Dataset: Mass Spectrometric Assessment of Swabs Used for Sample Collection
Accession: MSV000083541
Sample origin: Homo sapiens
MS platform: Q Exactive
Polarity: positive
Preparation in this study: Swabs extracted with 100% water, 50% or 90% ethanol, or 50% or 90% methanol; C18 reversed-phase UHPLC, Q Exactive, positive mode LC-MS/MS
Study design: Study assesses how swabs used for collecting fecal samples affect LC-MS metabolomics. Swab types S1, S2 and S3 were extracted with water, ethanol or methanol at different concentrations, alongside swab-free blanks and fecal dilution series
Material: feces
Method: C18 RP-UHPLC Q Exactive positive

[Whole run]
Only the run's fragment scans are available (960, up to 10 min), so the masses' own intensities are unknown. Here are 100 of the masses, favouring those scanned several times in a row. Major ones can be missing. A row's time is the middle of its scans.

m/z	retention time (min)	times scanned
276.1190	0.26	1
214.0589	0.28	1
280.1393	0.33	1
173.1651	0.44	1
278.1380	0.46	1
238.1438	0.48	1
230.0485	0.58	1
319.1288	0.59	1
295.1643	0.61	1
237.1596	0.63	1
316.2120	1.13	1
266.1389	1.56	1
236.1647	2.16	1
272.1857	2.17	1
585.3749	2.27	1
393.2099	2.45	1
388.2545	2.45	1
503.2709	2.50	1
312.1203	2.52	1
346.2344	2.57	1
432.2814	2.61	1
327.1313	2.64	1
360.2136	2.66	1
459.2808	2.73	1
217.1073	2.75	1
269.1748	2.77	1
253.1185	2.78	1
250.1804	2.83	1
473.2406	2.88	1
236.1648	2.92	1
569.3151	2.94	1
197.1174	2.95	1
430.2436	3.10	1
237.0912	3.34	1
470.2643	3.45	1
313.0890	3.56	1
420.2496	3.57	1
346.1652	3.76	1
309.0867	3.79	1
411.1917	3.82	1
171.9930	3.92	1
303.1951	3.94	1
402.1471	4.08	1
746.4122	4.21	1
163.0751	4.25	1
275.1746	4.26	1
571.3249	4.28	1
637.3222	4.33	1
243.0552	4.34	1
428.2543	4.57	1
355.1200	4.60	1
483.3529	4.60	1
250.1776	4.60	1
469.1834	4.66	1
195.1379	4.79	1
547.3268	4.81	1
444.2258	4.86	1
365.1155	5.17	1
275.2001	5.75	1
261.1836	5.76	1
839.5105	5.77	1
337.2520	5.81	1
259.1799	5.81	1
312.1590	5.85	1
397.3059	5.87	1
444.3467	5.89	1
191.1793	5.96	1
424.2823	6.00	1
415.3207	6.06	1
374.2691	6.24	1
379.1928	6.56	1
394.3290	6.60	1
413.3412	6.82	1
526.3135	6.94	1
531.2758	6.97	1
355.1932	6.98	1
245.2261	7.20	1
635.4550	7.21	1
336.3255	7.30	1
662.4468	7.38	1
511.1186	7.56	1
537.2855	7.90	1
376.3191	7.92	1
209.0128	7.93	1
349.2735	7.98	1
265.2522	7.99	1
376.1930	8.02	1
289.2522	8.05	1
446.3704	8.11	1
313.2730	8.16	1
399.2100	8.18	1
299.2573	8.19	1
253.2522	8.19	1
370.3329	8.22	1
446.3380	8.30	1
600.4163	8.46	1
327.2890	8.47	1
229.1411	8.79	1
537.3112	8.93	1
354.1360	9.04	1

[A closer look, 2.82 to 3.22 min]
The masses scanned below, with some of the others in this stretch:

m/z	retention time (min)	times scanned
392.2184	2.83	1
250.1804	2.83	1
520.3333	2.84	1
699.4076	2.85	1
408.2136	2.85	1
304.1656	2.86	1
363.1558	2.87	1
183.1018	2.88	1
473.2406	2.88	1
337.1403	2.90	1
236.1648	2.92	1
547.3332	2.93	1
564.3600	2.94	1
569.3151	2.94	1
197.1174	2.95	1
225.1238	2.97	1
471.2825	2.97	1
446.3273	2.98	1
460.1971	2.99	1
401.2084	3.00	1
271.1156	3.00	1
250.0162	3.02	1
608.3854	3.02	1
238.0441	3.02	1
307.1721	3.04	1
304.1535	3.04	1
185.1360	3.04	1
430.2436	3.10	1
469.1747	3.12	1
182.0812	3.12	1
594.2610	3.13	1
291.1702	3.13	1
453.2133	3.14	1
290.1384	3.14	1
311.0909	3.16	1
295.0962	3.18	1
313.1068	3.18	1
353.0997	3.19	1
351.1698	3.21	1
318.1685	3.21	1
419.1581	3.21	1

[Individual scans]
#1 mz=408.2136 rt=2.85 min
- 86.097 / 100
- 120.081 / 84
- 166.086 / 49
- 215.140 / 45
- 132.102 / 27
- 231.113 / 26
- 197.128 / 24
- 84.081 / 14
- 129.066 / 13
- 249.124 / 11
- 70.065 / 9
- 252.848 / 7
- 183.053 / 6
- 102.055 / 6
C20H30N3O6+; most likely C20H29N3O6 as [M+H]+. No structure assigned. Confidence 0.97. Class: Polypeptides.
Peak formulas, by exact mass: 249.124: C13H17N2O3+ (loss of C7H13NO3) | 231.113: C13H15N2O2+ (loss of C7H15NO4) | 215.140: C10H19N2O3+ (loss of C10H11NO3) | 197.128: C10H17N2O2+ | 166.086: C9H12NO2+ | 132.102: C6H14NO2+ | 129.066: C5H9N2O2+ | 120.081: C8H10N+ | 102.055: C4H8NO2+ | 86.097: C5H12N+ | 84.081: C5H10N+ | 70.065: C4H8N+
Candidates for C20H29N3O6 [M+H]+, with the chance of each: 0.10 Glu-Phe-Ile, CCC(C)C(NC(=O)C(Cc1ccccc1)NC(=O)C(N)CCC(=O)O)C(=O)O | 0.07 Glu-Ile-Phe, CCC(C)C(NC(=O)C(N)CCC(=O)O)C(=O)NC(Cc1ccccc1)C(=O)O | 0.83 other

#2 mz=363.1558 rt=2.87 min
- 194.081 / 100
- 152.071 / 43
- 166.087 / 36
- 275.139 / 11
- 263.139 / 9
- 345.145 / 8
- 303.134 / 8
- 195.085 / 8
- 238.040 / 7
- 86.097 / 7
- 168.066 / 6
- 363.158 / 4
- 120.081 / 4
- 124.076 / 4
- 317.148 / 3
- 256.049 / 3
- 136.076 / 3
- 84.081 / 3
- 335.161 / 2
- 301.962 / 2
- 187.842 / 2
Ion formula probably C18H23N2O6+. Confidence 0.50.
Peak formulas, by exact mass: 363.158: C18H23N2O6+ precursor | 345.145: C18H21N2O5+ (loss of H2O) | 303.134: C16H19N2O4+ (loss of C2H4O2) | 275.139: C15H19N2O3+ (loss of C3H4O3) | 263.139: C14H19N2O3+ (loss of C4H4O3) | 194.081: C10H12NO3+ (loss of C8H11NO3) | 168.066: C8H10NO3+ (loss of C10H13NO3) | 166.087: C9H12NO2+ (loss of C9H11NO4) | 152.071: C8H10NO2+ | 120.081: C8H10N+ | 86.097: C5H12N+

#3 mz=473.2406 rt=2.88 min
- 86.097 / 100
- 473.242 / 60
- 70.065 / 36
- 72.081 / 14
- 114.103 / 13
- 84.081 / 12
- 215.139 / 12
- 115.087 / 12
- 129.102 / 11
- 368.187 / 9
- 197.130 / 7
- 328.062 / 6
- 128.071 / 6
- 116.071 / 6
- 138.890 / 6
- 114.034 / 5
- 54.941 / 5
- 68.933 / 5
Small ions: 128.071 C6H10NO2+, 116.071 C5H10NO2+, 115.087 C5H11N2O+, 114.103 C5H12N3+, 86.097 C5H12N+, 84.081 C5H10N+, 72.081 C4H10N+, 70.065 C4H8N+. Commonly read as 86.097 (leucine or isoleucine immonium), 70.065 (proline immonium), though other structures fit. No formula scored well. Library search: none.

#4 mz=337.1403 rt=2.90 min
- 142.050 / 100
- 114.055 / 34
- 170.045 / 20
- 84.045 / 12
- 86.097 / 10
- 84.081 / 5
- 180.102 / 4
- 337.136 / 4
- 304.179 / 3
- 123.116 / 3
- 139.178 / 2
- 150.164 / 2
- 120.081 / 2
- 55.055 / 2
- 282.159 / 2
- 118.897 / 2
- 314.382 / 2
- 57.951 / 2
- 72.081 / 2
Ion formula probably C16H21N2O6+. Confidence 0.51.
Peak formulas, by exact mass: 170.045: C7H8NO4+ (loss of C9H13NO2) | 142.050: C6H8NO3+ (loss of C10H13NO3) | 114.055: C5H8NO2+ | 86.097: C5H12N+ | 84.081: C5H10N+ | 84.045: C4H6NO+

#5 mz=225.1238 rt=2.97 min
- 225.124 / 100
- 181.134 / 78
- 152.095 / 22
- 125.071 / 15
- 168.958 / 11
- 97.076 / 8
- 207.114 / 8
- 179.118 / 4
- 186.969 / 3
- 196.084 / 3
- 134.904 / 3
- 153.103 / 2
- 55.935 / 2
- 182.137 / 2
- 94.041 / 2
C11H17N2O3+; most likely C11H16N2O3 as [M+H]+. No structure assigned. Confidence 0.72.
Peak formulas, by exact mass: 225.124: C11H17N2O3+ precursor | 207.114: C11H15N2O2+ (loss of H2O) | 181.134: C10H17N2O+ (loss of CO2) | 179.118: C10H15N2O+ (loss of CH2O2) | 152.095: C8H12N2O+• | 125.071: C6H9N2O+ (loss of C5H8O2) | 97.076: C5H9N2+ (loss of C6H8O3)

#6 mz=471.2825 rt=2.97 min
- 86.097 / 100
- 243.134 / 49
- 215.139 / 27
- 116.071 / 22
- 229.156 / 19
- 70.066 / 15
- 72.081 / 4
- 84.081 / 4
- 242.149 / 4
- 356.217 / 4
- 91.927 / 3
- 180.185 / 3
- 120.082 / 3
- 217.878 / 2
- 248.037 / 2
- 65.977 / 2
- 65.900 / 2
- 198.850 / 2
C22H39N4O7+; most likely C22H38N4O7 as [M+H]+. No structure assigned. Confidence 0.99.
Peak formulas, by exact mass: 243.134: C11H19N2O4+ | 229.156: C11H21N2O3+ | 215.139: C10H19N2O3+ | 116.071: C5H10NO2+ | 86.097: C5H12N+ | 84.081: C5H10N+ | 72.081: C4H10N+ | 70.066: C4H8N+

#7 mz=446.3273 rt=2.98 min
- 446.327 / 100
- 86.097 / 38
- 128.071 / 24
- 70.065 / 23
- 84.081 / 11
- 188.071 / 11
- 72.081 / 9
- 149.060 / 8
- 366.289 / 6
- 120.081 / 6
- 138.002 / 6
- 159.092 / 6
Small ions: 159.092 C10H11N2+, 120.081 C8H10N+, 86.097 C5H12N+, 84.081 C5H10N+, 72.081 C4H10N+, 70.065 C4H8N+. Commonly read as 120.081 (phenylalanine immonium), 86.097 (leucine or isoleucine immonium), 84.081 (lysine or pipecolate immonium), though other structures fit. Formula candidates: C24H48NO4S+, score 0.12. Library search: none.

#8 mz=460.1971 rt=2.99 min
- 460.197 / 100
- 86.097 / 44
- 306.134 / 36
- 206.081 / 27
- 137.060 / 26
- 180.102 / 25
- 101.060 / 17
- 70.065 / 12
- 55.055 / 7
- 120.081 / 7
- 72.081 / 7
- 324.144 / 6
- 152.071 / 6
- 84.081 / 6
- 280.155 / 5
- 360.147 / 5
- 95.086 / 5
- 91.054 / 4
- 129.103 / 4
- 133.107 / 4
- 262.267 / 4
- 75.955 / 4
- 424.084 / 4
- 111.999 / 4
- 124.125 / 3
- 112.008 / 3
Formula candidates: C24H30NO8+, score 0.65. If C24H30NO8+: assigned ions: 324.144 C16H22NO6+, 306.134 C16H20NO5+, 280.155 C15H22NO4+, 206.081 C11H12NO3+, 180.102 C10H14NO2+, 152.071 C8H10NO2+, 137.060 C8H9O2+, 101.060 C5H9O2+, 95.086 C7H11+, 91.054 C7H7+, 55.055 C4H7+. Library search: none.

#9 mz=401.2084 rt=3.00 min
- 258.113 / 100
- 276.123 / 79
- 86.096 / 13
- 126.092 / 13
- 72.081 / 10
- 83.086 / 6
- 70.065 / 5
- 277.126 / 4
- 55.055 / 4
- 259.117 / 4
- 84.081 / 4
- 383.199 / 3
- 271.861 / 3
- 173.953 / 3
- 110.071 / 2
Small ions: 126.092 C7H12NO+, 86.096 C5H12N+, 83.086 C6H11+, 72.081 C4H10N+. Formula candidates: C22H29N2O5+, score 0.34. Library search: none.

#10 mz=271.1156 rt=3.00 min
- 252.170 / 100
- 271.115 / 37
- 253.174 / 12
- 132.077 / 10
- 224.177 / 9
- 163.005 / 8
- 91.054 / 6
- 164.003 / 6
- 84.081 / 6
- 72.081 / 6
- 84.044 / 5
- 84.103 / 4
Small ions: 91.054 C7H7+, 84.081 C5H10N+, 84.044 C4H6NO+, 72.081 C4H10N+. No formula scored well. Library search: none.

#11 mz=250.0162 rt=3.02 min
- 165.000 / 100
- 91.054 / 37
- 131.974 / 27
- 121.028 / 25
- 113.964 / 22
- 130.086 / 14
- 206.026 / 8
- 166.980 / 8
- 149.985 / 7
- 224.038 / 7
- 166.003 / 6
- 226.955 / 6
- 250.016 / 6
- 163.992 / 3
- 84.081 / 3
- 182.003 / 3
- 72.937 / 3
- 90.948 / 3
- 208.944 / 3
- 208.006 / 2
Likely iron adduct ion: FeC10H12NO3+. Confidence 0.69.

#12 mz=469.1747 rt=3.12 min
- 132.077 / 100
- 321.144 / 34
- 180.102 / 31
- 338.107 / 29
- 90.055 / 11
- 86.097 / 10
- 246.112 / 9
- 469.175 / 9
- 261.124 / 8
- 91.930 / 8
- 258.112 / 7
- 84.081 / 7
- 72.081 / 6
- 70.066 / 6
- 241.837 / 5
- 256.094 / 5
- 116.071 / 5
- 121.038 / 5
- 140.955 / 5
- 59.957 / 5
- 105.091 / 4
Small ions: 90.055 C3H8NO2+, 86.097 C5H12N+, 84.081 C5H10N+, 72.081 C4H10N+, 70.066 C4H8N+. No formula scored well. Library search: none.

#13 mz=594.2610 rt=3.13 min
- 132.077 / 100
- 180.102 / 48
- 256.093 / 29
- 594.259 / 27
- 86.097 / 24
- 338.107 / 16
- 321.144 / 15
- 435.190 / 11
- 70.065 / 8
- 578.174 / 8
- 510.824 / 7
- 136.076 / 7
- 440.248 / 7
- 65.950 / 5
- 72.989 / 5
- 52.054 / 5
Small ions: 86.097 C5H12N+, 70.065 C4H8N+. Commonly read as 86.097 (leucine or isoleucine immonium), though other structures fit. No formula scored well. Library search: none.

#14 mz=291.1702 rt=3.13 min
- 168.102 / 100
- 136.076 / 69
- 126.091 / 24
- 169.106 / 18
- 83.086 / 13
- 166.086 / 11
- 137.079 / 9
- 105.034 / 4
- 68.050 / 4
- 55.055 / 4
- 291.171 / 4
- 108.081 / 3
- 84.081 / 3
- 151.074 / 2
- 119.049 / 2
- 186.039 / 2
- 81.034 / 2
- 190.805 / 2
C16H23N2O3+; most likely C16H22N2O3 as [M+H]+. No structure assigned. Confidence 0.82.
Peak formulas, by exact mass: 291.171: C16H23N2O3+ precursor | 168.102: C9H14NO2+ (loss of C7H9NO) | 166.086: C9H12NO2+ (loss of C7H11NO) | 136.076: C8H10NO+ (loss of C8H13NO2) | 126.091: C7H12NO+ (loss of C9H11NO2) | 105.034: C7H5O+ (loss of C9H18N2O2) | 83.086: C6H11+ | 68.050: C4H6N+

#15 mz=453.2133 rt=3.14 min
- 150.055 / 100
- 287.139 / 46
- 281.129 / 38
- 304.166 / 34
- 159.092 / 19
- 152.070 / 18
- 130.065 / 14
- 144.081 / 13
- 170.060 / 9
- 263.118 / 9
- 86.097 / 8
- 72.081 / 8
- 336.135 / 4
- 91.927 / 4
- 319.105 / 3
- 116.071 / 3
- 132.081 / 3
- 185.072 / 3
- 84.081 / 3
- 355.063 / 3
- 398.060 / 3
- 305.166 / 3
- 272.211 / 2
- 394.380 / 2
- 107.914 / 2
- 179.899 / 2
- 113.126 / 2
Ion formula probably C24H29N4O5+. Confidence 0.81.
Peak formulas, by exact mass: 336.135: C19H18N3O3+ (loss of C5H11NO2) | 304.166: C16H22N3O3+ (loss of C8H7NO2) | 287.139: C16H19N2O3+ (loss of C8H10N2O2) | 281.129: C17H17N2O2+ (loss of C7H12N2O3) | 263.118: C17H15N2O+ (loss of C7H14N2O4) | 170.060: C11H8NO+ | 159.092: C10H11N2+ | 152.070: C8H10NO2+ | 150.055: C8H8NO2+ | 144.081: C10H10N+ | 130.065: C9H8N+ | 86.097: C5H12N+ | 72.081: C4H10N+

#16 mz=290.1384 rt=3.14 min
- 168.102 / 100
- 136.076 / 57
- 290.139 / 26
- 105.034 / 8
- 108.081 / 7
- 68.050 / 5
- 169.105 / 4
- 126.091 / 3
Norcocaine, C16H19NO4, [M+H]+, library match (level 2). SMILES COC(=O)C1C2CCC(CC1OC(=O)c1ccccc1)N2.
Peak formulas, by exact mass: 290.139: C16H20NO4+ precursor | 168.102: C9H14NO2+ (piece *C1CC2CCC(N2)C1C(=O)OC) | 136.076: C8H10NO+ (loss of C8H10O3) | 108.081: C7H10N+ (loss of C9H10O4) | 105.034: C7H5O+ benzoyl | 68.050: C4H6N+

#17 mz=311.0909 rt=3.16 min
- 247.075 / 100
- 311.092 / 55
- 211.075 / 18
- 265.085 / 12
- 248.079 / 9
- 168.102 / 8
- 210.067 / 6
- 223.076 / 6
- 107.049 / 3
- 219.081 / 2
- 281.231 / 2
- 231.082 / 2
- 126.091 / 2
C18H15O5+; most likely C18H14O5 as [M+H]+. No structure assigned. Confidence 0.95.
Peak formulas, by exact mass: 311.092: C18H15O5+ precursor | 265.085: C17H13O3+ (loss of CH2O2) | 247.075: C17H11O2+ (loss of CH2O2 + H2O) | 223.076: C15H11O2+ (loss of C3H4O3) | 211.075: C14H11O2+ (loss of C4H4O3)

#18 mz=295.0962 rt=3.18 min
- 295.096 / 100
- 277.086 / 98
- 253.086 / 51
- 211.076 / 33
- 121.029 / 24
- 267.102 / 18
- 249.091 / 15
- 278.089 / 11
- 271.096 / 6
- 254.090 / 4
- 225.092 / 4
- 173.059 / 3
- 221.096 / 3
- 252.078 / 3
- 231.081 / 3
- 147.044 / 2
Ion formula C18H15O4+; adduct and structure open. Confidence 1.00.
Peak formulas, by exact mass: 295.096: C18H15O4+ precursor | 277.086: C18H13O3+ (loss of H2O) | 267.102: C17H15O3+ (loss of CO) | 253.086: C16H13O3+ (loss of C2H2O) | 249.091: C17H13O2+ (loss of CH2O2) | 225.092: C15H13O2+ (loss of C3H2O2) | 211.076: C14H11O2+ (loss of C4H4O2) | 121.029: C7H5O2+ (loss of C11H10O2)

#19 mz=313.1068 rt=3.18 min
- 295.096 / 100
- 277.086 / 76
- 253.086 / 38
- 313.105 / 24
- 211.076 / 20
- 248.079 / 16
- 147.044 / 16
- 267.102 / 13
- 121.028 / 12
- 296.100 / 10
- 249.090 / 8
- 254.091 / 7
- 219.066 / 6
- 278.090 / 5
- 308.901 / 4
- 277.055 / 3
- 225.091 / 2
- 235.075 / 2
C18H17O5+; most likely C18H16O5 as [M+H]+. No structure assigned. Confidence 0.85.
Peak formulas, by exact mass: 313.105: C18H17O5+ precursor | 295.096: C18H15O4+ (loss of H2O) | 277.086: C18H13O3+ (loss of 2 H2O) | 267.102: C17H15O3+ (loss of CH2O2) | 253.086: C16H13O3+ (loss of C2H4O2) | 249.090: C17H13O2+ (loss of CH2O2 + H2O) | 219.066: C12H11O4+ (loss of C6H6O) | 211.076: C14H11O2+ (loss of C4H6O3) | 147.044: C9H7O2+ (loss of C9H10O3) | 121.028: C7H5O2+ (loss of C11H12O3)

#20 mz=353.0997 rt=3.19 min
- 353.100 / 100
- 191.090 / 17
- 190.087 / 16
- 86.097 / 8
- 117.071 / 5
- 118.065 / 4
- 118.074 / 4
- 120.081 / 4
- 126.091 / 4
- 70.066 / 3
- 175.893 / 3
Small ions: 120.081 C8H10N+, 118.065 C8H8N+, 117.071 C9H9+, 86.097 C5H12N+, 70.066 C4H8N+. Commonly read as 120.081 (phenylalanine immonium), 86.097 (leucine or isoleucine immonium), 70.066 (proline immonium), though other structures fit. No formula scored well. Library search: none.

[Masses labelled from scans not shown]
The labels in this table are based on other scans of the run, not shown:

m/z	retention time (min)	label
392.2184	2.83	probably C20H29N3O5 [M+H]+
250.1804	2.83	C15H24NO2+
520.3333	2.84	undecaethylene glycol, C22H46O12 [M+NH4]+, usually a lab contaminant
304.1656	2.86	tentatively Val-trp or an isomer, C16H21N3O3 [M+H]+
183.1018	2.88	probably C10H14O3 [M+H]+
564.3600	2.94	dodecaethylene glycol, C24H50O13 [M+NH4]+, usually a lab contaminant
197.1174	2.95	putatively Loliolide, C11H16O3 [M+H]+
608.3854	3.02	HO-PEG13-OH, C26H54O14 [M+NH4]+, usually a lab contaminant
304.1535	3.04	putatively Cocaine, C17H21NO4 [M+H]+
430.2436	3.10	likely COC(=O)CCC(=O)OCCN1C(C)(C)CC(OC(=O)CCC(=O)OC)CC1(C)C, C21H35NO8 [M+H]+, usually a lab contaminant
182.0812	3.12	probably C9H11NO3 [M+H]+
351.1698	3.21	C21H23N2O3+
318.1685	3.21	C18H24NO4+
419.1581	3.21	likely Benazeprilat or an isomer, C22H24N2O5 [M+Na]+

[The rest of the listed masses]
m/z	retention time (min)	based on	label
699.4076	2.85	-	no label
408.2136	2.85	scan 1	probably C20H29N3O6 [M+H]+
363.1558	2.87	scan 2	tentatively C18H23N2O6+
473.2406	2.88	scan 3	no label
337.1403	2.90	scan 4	tentatively C16H21N2O6+
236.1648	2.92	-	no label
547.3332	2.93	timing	probably [M+H]+ of the molecule that gives 564.3600 (dodecaethylene glycol), usually a lab contaminant
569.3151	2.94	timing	probably [M+Na]+ of the molecule that gives 564.3600 (dodecaethylene glycol), usually a lab contaminant
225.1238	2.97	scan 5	probably C11H16N2O3 [M+H]+
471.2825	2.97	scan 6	probably C22H38N4O7 [M+H]+
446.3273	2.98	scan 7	no label
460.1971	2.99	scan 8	no label
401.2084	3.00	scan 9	no label
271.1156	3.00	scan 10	no label
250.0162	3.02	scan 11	probably an iron adduct ion
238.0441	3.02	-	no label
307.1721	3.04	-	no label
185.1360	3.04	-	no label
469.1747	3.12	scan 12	no label
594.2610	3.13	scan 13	no label
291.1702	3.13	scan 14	probably C16H22N2O3 [M+H]+
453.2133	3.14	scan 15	tentatively C24H29N4O5+
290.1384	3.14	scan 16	putatively Norcocaine, C16H19NO4 [M+H]+
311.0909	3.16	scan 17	probably C18H14O5 [M+H]+
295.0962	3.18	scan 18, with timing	probably [M+H-H2O]+ of the molecule that gives 313.1068 (C18H16O5)
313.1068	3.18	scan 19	probably C18H16O5 [M+H]+
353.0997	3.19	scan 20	no label

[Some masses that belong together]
- At 2.94 min, 3 masses probably come from one molecule, dodecaethylene glycol (C24H50O13), usually a lab contaminant: 564.3600 [M+NH4]+, 547.3332 [M+H]+ and 569.3151 [M+Na]+.
- At 3.18 min, 2 masses probably come from one molecule, C18H16O5: 313.1068 [M+H]+ and 295.0962 [M+H-H2O]+.